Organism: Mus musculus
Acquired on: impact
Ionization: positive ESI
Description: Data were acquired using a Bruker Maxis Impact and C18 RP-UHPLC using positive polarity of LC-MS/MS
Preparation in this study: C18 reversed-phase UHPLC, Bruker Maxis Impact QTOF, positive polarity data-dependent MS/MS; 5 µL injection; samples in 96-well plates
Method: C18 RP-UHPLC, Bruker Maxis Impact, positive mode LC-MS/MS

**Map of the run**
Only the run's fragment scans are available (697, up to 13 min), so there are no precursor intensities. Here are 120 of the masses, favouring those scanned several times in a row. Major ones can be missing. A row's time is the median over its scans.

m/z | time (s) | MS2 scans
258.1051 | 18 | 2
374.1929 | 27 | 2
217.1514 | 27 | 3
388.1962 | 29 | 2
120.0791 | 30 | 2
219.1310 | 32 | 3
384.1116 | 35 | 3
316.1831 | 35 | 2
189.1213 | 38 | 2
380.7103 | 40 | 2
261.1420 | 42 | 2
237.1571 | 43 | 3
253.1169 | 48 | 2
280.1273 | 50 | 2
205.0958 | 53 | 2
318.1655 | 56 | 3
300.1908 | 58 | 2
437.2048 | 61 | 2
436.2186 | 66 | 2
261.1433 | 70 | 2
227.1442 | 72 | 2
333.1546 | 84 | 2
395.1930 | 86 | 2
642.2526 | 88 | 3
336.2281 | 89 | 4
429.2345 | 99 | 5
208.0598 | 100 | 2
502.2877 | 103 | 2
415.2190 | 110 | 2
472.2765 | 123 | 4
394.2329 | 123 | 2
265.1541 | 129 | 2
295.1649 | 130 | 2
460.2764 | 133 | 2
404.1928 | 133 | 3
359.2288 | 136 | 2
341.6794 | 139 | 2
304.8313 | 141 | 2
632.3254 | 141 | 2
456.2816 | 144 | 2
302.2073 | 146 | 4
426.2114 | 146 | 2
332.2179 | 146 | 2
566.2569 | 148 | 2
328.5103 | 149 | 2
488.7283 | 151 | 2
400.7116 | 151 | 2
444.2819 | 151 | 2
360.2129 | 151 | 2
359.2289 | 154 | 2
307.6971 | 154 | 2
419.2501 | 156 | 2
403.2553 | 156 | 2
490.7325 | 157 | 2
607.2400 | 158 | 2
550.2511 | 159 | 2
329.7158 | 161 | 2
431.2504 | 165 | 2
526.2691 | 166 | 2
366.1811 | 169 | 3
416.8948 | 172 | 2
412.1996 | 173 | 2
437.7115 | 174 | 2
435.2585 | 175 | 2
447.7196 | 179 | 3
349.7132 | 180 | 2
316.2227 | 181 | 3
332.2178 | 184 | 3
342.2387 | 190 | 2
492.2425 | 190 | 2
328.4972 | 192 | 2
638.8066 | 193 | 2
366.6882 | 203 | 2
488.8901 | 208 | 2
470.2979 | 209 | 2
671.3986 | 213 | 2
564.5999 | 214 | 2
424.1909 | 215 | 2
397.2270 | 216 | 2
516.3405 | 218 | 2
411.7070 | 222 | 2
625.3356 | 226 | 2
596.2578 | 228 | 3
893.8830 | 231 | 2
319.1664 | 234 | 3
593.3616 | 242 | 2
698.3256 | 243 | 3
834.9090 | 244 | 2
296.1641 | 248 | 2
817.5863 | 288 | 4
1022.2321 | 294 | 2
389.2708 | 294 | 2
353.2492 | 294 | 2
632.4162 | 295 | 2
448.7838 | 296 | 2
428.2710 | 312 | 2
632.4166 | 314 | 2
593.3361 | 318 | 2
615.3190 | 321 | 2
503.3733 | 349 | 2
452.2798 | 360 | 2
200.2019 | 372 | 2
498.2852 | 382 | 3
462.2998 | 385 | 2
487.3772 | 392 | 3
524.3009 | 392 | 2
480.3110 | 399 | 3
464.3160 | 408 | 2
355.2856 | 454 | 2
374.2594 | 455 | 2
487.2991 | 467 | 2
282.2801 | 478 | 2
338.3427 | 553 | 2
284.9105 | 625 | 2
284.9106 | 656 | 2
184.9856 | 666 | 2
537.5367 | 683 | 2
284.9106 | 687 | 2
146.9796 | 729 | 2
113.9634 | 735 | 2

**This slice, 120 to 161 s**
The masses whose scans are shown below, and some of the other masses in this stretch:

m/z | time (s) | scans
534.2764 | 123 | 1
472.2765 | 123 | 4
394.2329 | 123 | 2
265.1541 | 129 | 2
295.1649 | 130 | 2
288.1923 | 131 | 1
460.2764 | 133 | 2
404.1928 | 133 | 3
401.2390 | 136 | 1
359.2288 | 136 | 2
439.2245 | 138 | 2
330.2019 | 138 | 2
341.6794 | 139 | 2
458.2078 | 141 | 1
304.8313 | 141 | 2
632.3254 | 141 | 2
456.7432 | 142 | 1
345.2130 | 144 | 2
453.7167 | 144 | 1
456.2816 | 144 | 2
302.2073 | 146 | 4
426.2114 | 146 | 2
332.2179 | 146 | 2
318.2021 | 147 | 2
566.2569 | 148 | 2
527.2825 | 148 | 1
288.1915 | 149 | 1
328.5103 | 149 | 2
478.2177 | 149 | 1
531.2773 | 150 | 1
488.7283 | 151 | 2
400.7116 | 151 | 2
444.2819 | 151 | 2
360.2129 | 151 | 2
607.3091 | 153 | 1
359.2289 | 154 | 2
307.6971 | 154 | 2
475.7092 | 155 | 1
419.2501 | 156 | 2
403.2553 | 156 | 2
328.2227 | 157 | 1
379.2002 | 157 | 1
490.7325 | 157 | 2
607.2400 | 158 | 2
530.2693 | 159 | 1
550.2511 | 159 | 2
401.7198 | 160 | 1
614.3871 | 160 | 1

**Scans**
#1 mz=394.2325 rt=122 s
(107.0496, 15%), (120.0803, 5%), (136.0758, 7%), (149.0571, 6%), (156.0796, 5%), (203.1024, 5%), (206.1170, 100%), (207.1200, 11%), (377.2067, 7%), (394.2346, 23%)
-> Tentative formulas, best first: C18H33N3NaO5+, score 0.28. Low-mass fragments fit 136.0758 C8H10NO+, 107.0496 C7H7O+.

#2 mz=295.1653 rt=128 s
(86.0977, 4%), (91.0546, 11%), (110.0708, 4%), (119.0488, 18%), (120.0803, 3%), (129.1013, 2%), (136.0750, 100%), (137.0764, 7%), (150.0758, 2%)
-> Best ion formula, uncertain: C15H23N2O4+. A better scan would help confirm this. Estimated probability 0.63.
Annotated peaks:
m/z 91.0546 C7H7+
m/z 119.0488 C8H7O+
m/z 136.0750 C8H10NO+

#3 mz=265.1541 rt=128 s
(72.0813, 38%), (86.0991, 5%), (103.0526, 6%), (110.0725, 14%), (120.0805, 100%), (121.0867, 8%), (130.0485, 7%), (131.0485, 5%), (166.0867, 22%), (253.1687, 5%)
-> Ion C14H21N2O3+, likely [M+H]+ of C14H20N2O3; structure open. Estimated probability 0.99.
Annotated peaks:
m/z 72.0813 C4H10N+
m/z 131.0485 C9H7O+
m/z 166.0867 C9H12NO2+
Structure candidates for C14H20N2O3 [M+H]+, most likely first:
0.10 Valylphenylalanine, CC(C)C(N)C(=O)NC(Cc1ccccc1)C(=O)O
0.90 not listed

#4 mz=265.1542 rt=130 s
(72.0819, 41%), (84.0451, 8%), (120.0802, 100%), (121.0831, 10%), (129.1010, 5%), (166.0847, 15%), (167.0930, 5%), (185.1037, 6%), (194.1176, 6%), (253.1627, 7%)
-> Low-mass fragments fit 84.0451 C4H6NO+.

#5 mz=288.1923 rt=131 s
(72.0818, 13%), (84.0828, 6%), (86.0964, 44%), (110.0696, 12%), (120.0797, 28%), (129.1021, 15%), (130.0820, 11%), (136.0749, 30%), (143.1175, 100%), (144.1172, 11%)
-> Best ion formula, uncertain: C13H26N3O4+. A better scan would help confirm this. Estimated probability 0.58.
Annotated peaks:
m/z 72.0818 C4H10N+
m/z 86.0964 C5H12N+
m/z 129.1021 C6H13N2O+
m/z 136.0749 C8H10NO+
m/z 143.1175 C7H15N2O+

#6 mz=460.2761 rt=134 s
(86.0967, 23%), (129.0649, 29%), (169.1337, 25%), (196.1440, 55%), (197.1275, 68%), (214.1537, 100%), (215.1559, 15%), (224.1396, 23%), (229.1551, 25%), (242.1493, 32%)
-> Ion C20H38N5O7+, likely [M+H]+ of C20H37N5O7; structure open. Estimated probability 0.95.
Annotated peaks:
m/z 86.0967 C5H12N+
m/z 169.1337 C9H17N2O+
m/z 196.1440 C10H18N3O+
m/z 197.1275 C8H15N5O+•
m/z 224.1396 C11H18N3O2+
m/z 229.1551 C11H21N2O3+
m/z 242.1493 C11H20N3O3+

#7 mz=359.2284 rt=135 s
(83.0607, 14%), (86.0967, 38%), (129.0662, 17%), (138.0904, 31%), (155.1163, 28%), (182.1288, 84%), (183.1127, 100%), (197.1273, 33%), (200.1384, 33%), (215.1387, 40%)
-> Tentatively Gln-Val-Leu, CC(C)CC(NC(=O)C(NC(=O)C(N)CCC(N)=O)C(C)C)C(=O)O or a related isomer (C16H30N4O5, [M+H]+). Estimated probability 0.51.
Annotated peaks:
m/z 83.0607 C4H7N2+
m/z 86.0967 C5H12N+
m/z 129.0662 C5H9N2O2+
m/z 138.0904 C6H10N4+•
m/z 182.1288 C9H16N3O+
m/z 183.1127 C9H15N2O2+
m/z 215.1387 C10H19N2O3+
Structure candidates for C16H30N4O5 [M+H]+, most likely first:
0.37 Gln-Val-Leu, CC(C)CC(NC(=O)C(NC(=O)C(N)CCC(N)=O)C(C)C)C(=O)O
0.11 Gln-Val-Ile, CCC(C)C(NC(=O)C(NC(=O)C(N)CCC(N)=O)C(C)C)C(=O)O
0.52 not listed

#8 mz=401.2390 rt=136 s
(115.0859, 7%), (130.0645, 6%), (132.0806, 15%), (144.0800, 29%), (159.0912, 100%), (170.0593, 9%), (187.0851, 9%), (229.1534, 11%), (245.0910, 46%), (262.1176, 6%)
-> Low-mass fragments fit 159.0912 C10H11N2+, 132.0806 C9H10N+, 130.0645 C9H8N+.

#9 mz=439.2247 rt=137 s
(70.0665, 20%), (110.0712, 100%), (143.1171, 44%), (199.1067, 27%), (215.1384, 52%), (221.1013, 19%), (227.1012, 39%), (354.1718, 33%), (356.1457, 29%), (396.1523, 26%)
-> Low-mass fragments fit 110.0712 C5H8N3+.

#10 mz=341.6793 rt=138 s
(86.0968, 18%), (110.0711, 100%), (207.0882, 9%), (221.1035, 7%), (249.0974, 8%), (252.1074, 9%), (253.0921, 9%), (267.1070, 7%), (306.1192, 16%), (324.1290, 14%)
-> Low-mass fragments fit 110.0711 C5H8N3+, 86.0968 C5H12N+.

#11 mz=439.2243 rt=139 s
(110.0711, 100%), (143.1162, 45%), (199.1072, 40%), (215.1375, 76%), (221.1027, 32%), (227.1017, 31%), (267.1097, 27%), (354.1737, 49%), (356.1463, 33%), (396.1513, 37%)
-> Low-mass fragments fit 110.0711 C5H8N3+.

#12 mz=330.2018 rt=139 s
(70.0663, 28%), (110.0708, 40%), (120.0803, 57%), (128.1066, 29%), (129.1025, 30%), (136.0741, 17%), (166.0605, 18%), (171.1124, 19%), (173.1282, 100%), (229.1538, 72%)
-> Best ion formula, uncertain: C15H28N3O5+. Estimated probability 0.69.
Annotated peaks:
m/z 110.0708 C5H8N3+
m/z 128.1066 C7H14NO+
m/z 129.1025 C6H13N2O+
m/z 166.0605 C7H8N3O2+
m/z 171.1124 C8H15N2O2+
m/z 173.1282 C8H17N2O2+
m/z 229.1538 C11H21N2O3+

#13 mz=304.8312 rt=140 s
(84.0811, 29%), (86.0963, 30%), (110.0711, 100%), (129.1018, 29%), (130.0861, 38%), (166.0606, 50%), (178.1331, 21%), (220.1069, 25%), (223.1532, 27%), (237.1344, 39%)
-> Low-mass fragments fit 86.0963 C5H12N+, 84.0811 C5H10N+.

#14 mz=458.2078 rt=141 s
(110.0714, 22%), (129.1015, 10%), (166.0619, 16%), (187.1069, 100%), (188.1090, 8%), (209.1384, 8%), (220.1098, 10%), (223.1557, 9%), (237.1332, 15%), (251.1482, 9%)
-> Low-mass fragments fit 110.0714 C5H8N3+.

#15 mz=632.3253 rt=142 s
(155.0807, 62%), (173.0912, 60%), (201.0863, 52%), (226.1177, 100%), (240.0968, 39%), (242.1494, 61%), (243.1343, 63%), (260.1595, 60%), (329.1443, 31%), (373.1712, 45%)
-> Ion C26H46N7O11+, likely [M+H]+ of C26H45N7O11; structure open. Estimated probability 0.95. Class: Carboxylic acids and derivatives.
Annotated peaks:
m/z 155.0807 C7H11N2O2+
m/z 201.0863 C8H13N2O4+
m/z 226.1177 C8H14N6O2+•
m/z 240.0968 C8H12N6O3+•
m/z 242.1494 C11H20N3O3+
m/z 243.1343 C11H19N2O4+
m/z 329.1443 C12H25O10+

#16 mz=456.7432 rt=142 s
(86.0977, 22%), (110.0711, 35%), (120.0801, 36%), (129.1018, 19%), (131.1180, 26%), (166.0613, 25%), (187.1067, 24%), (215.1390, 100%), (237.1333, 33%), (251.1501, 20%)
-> Low-mass fragments fit 131.1180 C6H15N2O+, 110.0711 C5H8N3+.

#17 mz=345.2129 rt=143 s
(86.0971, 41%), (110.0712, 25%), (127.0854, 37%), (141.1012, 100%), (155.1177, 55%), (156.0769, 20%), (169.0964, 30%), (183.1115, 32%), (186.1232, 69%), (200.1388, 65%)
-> Ion C15H29N4O5+, likely [M+H]+ of C15H28N4O5; structure open. Estimated probability 0.99.
Annotated peaks:
m/z 86.0971 C5H12N+
m/z 110.0712 C5H8N3+
m/z 155.1177 C8H15N2O+
m/z 156.0769 C6H10N3O2+
m/z 169.0964 C8H13N2O2+
m/z 186.1232 C8H16N3O2+
m/z 200.1388 C9H18N3O2+
Structure candidates for C15H28N4O5 [M+H]+, most likely first:
0.19 Asn-Val-Leu, CC(C)CC(NC(=O)C(NC(=O)C(N)CC(N)=O)C(C)C)C(=O)O
0.05 Asn-Val-Ile, CCC(C)C(NC(=O)C(NC(=O)C(N)CC(N)=O)C(C)C)C(=O)O
0.76 not listed

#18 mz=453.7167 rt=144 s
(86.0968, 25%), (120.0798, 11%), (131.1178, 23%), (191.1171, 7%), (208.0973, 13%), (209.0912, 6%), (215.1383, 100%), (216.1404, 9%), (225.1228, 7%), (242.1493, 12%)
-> Low-mass fragments fit 131.1178 C6H15N2O+, 86.0968 C5H12N+.

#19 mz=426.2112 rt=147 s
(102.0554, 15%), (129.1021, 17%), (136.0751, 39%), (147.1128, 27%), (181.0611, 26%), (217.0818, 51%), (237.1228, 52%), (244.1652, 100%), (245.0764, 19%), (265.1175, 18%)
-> Low-mass fragments fit 147.1128 C6H15N2O2+, 129.1021 C6H13N2O+, 102.0554 C4H8NO2+.

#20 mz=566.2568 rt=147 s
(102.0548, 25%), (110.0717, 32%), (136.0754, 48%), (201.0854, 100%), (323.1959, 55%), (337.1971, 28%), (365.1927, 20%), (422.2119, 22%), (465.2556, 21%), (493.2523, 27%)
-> Best ion formula, uncertain: C24H36N7O9+. Estimated probability 0.58.
Annotated peaks:
m/z 102.0548 C4H8NO2+
m/z 110.0717 C5H8N3+
m/z 136.0754 C8H10NO+
m/z 201.0854 C6H11N5O3+•
m/z 323.1959 C17H27N2O4+
m/z 493.2523 C23H35N5O7+•

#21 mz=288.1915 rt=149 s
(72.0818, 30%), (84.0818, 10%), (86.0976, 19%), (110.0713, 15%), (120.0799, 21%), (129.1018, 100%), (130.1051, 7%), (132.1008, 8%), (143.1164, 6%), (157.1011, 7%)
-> Ion C13H26N3O4+, likely [M+H]+ of C13H25N3O4; structure open. A better scan would help confirm this. Estimated probability 0.70.
Annotated peaks:
m/z 72.0818 C4H10N+
m/z 84.0818 C5H10N+
m/z 110.0713 C5H8N3+
m/z 129.1018 C6H13N2O+
m/z 157.1011 C12H13+
Structure candidates for C13H25N3O4 [M+H]+, most likely first:
0.08 Gly-Val-Leu, CC(C)CC(NC(=O)C(NC(=O)CN)C(C)C)C(=O)O
0.05 Gly-Val-Ile, CCC(C)C(NC(=O)C(NC(=O)CN)C(C)C)C(=O)O
0.04 Gly-Ile-Val, CCC(C)C(NC(=O)CN)C(=O)NC(C(=O)O)C(C)C
0.83 not listed

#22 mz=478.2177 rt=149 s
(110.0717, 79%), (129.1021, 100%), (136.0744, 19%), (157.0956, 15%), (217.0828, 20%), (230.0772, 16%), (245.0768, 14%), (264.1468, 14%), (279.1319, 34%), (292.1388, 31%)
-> Low-mass fragments fit 129.1021 C6H13N2O+.

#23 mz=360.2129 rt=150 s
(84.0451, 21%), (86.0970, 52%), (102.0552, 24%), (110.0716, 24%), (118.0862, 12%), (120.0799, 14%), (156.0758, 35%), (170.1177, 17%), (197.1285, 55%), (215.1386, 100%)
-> Tentatively Glu-Ile-Val, CCC(C)C(NC(=O)C(N)CCC(=O)O)C(=O)NC(C(=O)O)C(C)C or a related isomer (C16H29N3O6, [M+H]+). Estimated probability 0.51. Class: Polypeptides.
Annotated peaks:
m/z 84.0451 C4H6NO+
m/z 86.0970 C5H12N+
m/z 102.0552 C4H8NO2+
m/z 110.0716 C5H8N3+
m/z 118.0862 C5H12NO2+
m/z 170.1177 C9H16NO2+
m/z 197.1285 C10H17N2O2+
m/z 215.1386 C10H19N2O3+
Structure candidates for C16H29N3O6 [M+H]+, most likely first:
0.34 Glu-Ile-Val, CCC(C)C(NC(=O)C(N)CCC(=O)O)C(=O)NC(C(=O)O)C(C)C
0.09 Glu-Leu-Val, CC(C)CC(NC(=O)C(N)CCC(=O)O)C(=O)NC(C(=O)O)C(C)C
0.57 not listed

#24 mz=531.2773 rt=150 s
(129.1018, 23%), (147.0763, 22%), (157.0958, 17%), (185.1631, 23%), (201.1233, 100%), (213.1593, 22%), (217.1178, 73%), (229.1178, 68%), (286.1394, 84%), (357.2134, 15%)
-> Low-mass fragments fit 147.0763 C5H11N2O3+.

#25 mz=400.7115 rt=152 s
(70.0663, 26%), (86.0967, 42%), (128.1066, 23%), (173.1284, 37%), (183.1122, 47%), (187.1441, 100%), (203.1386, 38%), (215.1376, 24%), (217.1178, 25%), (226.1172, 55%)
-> Low-mass fragments fit 173.1284 C8H17N2O2+, 86.0967 C5H12N+.

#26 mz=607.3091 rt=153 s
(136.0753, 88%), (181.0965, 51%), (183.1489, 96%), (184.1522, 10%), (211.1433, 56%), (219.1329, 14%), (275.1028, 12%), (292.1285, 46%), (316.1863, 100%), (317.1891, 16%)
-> Ion C28H43N6O9+, likely [M+H]+ of C28H42N6O9; structure open. Estimated probability 0.99. Class: Polypeptides.
Annotated peaks:
m/z 136.0753 C8H10NO+
m/z 181.0965 C9H13N2O2+
m/z 183.1489 C10H19N2O+
m/z 275.1028 C14H15N2O4+
m/z 292.1285 C14H18N3O4+
m/z 316.1863 C14H26N3O5+
Structure candidates for C28H42N6O9 [M+H]+, most likely first:
0.08 CC(C)CC(NC(=O)C1CCCN1C(=O)C(CCC(N)=O)NC(=O)C(N)Cc1ccc(O)cc1)C(=O)NC(CO)C(=O)O (in silico)
0.05 CCC(C)C(NC(=O)C1CCCN1C(=O)C(CCC(N)=O)NC(=O)C(N)Cc1ccc(O)cc1)C(=O)NC(CO)C(=O)O (in silico)
0.87 not listed

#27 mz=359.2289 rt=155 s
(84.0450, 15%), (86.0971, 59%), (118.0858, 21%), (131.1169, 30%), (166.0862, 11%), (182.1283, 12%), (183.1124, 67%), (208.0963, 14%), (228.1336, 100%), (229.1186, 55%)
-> Ion C16H31N4O5+, likely [M+H]+ of C16H30N4O5; structure open. Estimated probability 0.99.
Annotated peaks:
m/z 84.0450 C4H6NO+
m/z 86.0971 C5H12N+
m/z 118.0858 C5H12NO2+
m/z 166.0862 C9H12NO2+
m/z 182.1283 C9H16N3O+
m/z 183.1124 C9H15N2O2+
m/z 228.1336 C10H18N3O3+
m/z 229.1186 C10H17N2O4+
Structure candidates for C16H30N4O5 [M+H]+, most likely first:
0.19 Ile-Gln-Val, CCC(C)C(N)C(=O)NC(CCC(N)=O)C(=O)NC(C(=O)O)C(C)C
0.09 Leu-Gln-Val, CC(C)CC(N)C(=O)NC(CCC(N)=O)C(=O)NC(C(=O)O)C(C)C
0.72 not listed

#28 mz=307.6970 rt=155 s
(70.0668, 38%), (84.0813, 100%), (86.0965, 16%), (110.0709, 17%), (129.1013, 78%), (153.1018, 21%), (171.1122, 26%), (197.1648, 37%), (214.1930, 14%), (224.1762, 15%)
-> Low-mass fragments fit 86.0965 C5H12N+, 84.0813 C5H10N+.

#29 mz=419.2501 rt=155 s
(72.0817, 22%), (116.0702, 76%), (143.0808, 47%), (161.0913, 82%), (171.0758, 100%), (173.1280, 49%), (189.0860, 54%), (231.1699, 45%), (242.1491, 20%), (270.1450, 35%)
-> Tentatively CC(C)CC(NC(=O)C(NC(=O)C(NC(=O)C(N)CO)C(C)O)C(C)C)C(=O)O or a related isomer (C18H34N4O7, [M+H]+). Estimated probability 0.51. Class: Carboxylic acids and derivatives.
Annotated peaks:
m/z 72.0817 C4H10N+
m/z 116.0702 C5H10NO2+
m/z 143.0808 C6H11N2O2+
m/z 161.0913 C6H13N2O3+
m/z 171.0758 C7H11N2O3+
m/z 173.1280 C8H17N2O2+
m/z 231.1699 C11H23N2O3+
m/z 242.1491 C11H20N3O3+
m/z 270.1450 C12H20N3O4+
Structure candidates for C18H34N4O7 [M+H]+, most likely first:
0.22 CC(C)CC(NC(=O)C(NC(=O)C(NC(=O)C(N)CO)C(C)O)C(C)C)C(=O)O
0.04 CCC(C)C(NC(=O)C(NC(=O)C(NC(=O)C(N)CO)C(C)O)C(C)C)C(=O)O (in silico)
0.74 not listed

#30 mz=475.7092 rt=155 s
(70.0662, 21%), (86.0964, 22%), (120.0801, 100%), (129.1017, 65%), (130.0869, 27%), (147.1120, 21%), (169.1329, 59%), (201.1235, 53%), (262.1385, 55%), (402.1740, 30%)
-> Low-mass fragments fit 130.0869 C6H12NO2+, 86.0964 C5H12N+.

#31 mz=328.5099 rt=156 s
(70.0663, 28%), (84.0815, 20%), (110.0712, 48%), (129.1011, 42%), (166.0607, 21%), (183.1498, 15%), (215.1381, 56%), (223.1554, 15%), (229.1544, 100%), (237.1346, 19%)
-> Low-mass fragments fit 110.0712 C5H8N3+, 84.0815 C5H10N+.

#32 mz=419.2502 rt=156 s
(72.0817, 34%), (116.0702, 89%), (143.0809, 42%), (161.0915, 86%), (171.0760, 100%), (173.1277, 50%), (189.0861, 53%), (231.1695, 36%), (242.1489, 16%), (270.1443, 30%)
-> Tentatively CC(C)CC(NC(=O)C(NC(=O)C(NC(=O)C(N)CO)C(C)O)C(C)C)C(=O)O or a related isomer (C18H34N4O7, [M+H]+). Estimated probability 0.51. Class: Carboxylic acids and derivatives.
Annotated peaks:
m/z 72.0817 C4H10N+
m/z 116.0702 C5H10NO2+
m/z 143.0809 C6H11N2O2+
m/z 161.0915 C6H13N2O3+
m/z 171.0760 C7H11N2O3+
m/z 173.1277 C8H17N2O2+
m/z 231.1695 C11H23N2O3+
m/z 270.1443 C12H20N3O4+
Structure candidates for C18H34N4O7 [M+H]+, most likely first:
0.22 CC(C)CC(NC(=O)C(NC(=O)C(NC(=O)C(N)CO)C(C)O)C(C)C)C(=O)O
0.04 CCC(C)C(NC(=O)C(NC(=O)C(NC(=O)C(N)CO)C(C)O)C(C)C)C(=O)O (in silico)
0.74 not listed

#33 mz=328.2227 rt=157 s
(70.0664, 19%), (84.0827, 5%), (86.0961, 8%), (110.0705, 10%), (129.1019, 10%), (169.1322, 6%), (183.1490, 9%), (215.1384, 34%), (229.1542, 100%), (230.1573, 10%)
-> Tentatively CCC(C)C(NC(=O)C1CCCN1C(=O)C(N)C(C)C)C(=O)O or a related isomer (C16H29N3O4, [M+H]+). Estimated probability 0.52.
Annotated peaks:
m/z 86.0961 C5H12N+
m/z 110.0705 C5H8N3+
m/z 129.1019 C6H13N2O+
m/z 183.1490 C10H19N2O+
m/z 215.1384 C10H19N2O3+
m/z 229.1542 C11H21N2O3+
Structure candidates for C16H29N3O4 [M+H]+, most likely first:
0.32 CCC(C)C(NC(=O)C1CCCN1C(=O)C(N)C(C)C)C(=O)O
0.21 Diprotin B, CC(C)CC(NC(=O)C1CCCN1C(=O)C(N)C(C)C)C(=O)O
0.04 Ile-Pro-Val, CCC(C)C(N)C(=O)N1CCCC1C(=O)NC(C(=O)O)C(C)C
0.43 not listed

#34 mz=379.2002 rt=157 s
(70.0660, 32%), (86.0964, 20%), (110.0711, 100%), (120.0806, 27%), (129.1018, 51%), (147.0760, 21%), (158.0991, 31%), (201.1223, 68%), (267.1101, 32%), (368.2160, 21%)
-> Low-mass fragments fit 147.0760 C5H11N2O3+, 110.0711 C5H8N3+, 86.0964 C5H12N+.

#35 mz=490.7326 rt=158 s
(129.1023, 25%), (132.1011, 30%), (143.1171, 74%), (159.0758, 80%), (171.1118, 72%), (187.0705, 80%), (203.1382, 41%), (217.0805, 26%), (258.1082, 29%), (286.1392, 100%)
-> Low-mass fragments fit 159.0758 C6H11N2O3+, 129.1023 C6H13N2O+.

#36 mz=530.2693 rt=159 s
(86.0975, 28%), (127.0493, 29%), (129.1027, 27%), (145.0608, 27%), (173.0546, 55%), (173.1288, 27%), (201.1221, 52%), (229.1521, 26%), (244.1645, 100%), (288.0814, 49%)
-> Low-mass fragments fit 173.1288 C8H17N2O2+, 145.0608 C5H9N2O3+, 129.1027 C6H13N2O+.

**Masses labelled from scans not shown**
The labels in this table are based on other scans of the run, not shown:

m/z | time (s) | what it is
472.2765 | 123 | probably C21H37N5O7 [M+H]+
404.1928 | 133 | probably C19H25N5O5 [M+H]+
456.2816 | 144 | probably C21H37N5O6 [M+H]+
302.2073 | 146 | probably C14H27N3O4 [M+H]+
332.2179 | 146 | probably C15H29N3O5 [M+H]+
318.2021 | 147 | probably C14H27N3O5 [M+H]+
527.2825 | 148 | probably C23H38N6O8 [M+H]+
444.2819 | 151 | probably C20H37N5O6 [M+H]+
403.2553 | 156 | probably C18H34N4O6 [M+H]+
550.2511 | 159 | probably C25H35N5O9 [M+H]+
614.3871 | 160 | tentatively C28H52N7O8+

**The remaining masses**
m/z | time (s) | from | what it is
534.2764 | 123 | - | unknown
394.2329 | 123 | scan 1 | unknown
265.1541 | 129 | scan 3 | probably C14H20N2O3 [M+H]+
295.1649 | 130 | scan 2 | tentatively C15H23N2O4+
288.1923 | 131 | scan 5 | tentatively C13H26N3O4+
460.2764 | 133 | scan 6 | probably C20H37N5O7 [M+H]+
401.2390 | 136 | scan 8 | unknown
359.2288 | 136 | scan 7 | tentatively Gln-Val-Leu or an isomer, C16H30N4O5 [M+H]+
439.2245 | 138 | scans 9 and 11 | unknown
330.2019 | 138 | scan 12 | tentatively C15H28N3O5+
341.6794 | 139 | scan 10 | unknown
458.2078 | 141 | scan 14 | unknown
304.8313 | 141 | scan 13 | unknown
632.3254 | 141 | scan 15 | probably C26H45N7O11 [M+H]+
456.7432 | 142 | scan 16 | unknown
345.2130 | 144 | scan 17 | probably C15H28N4O5 [M+H]+
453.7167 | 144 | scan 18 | unknown
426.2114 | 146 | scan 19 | unknown
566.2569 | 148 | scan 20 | tentatively C24H36N7O9+
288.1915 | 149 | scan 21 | probably C13H25N3O4 [M+H]+
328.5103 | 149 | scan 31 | unknown
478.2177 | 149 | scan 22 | unknown
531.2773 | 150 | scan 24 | unknown
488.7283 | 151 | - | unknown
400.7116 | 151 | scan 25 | unknown
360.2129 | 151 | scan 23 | tentatively Glu-Ile-Val or an isomer, C16H29N3O6 [M+H]+
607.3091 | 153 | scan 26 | probably C28H42N6O9 [M+H]+
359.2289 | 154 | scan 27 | probably C16H30N4O5 [M+H]+
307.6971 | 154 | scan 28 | unknown
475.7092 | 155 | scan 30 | unknown
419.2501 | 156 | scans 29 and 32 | tentatively CC(C)CC(NC(=O)C(NC(=O)C(NC(=O)C(N)CO)C(C)O)C(C)C)C(=O)O or an isomer, C18H34N4O7 [M+H]+
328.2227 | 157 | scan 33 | tentatively CCC(C)C(NC(=O)C1CCCN1C(=O)C(N)C(C)C)C(=O)O or an isomer, C16H29N3O4 [M+H]+
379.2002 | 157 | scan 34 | unknown
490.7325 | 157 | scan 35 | unknown
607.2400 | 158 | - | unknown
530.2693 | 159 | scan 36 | unknown
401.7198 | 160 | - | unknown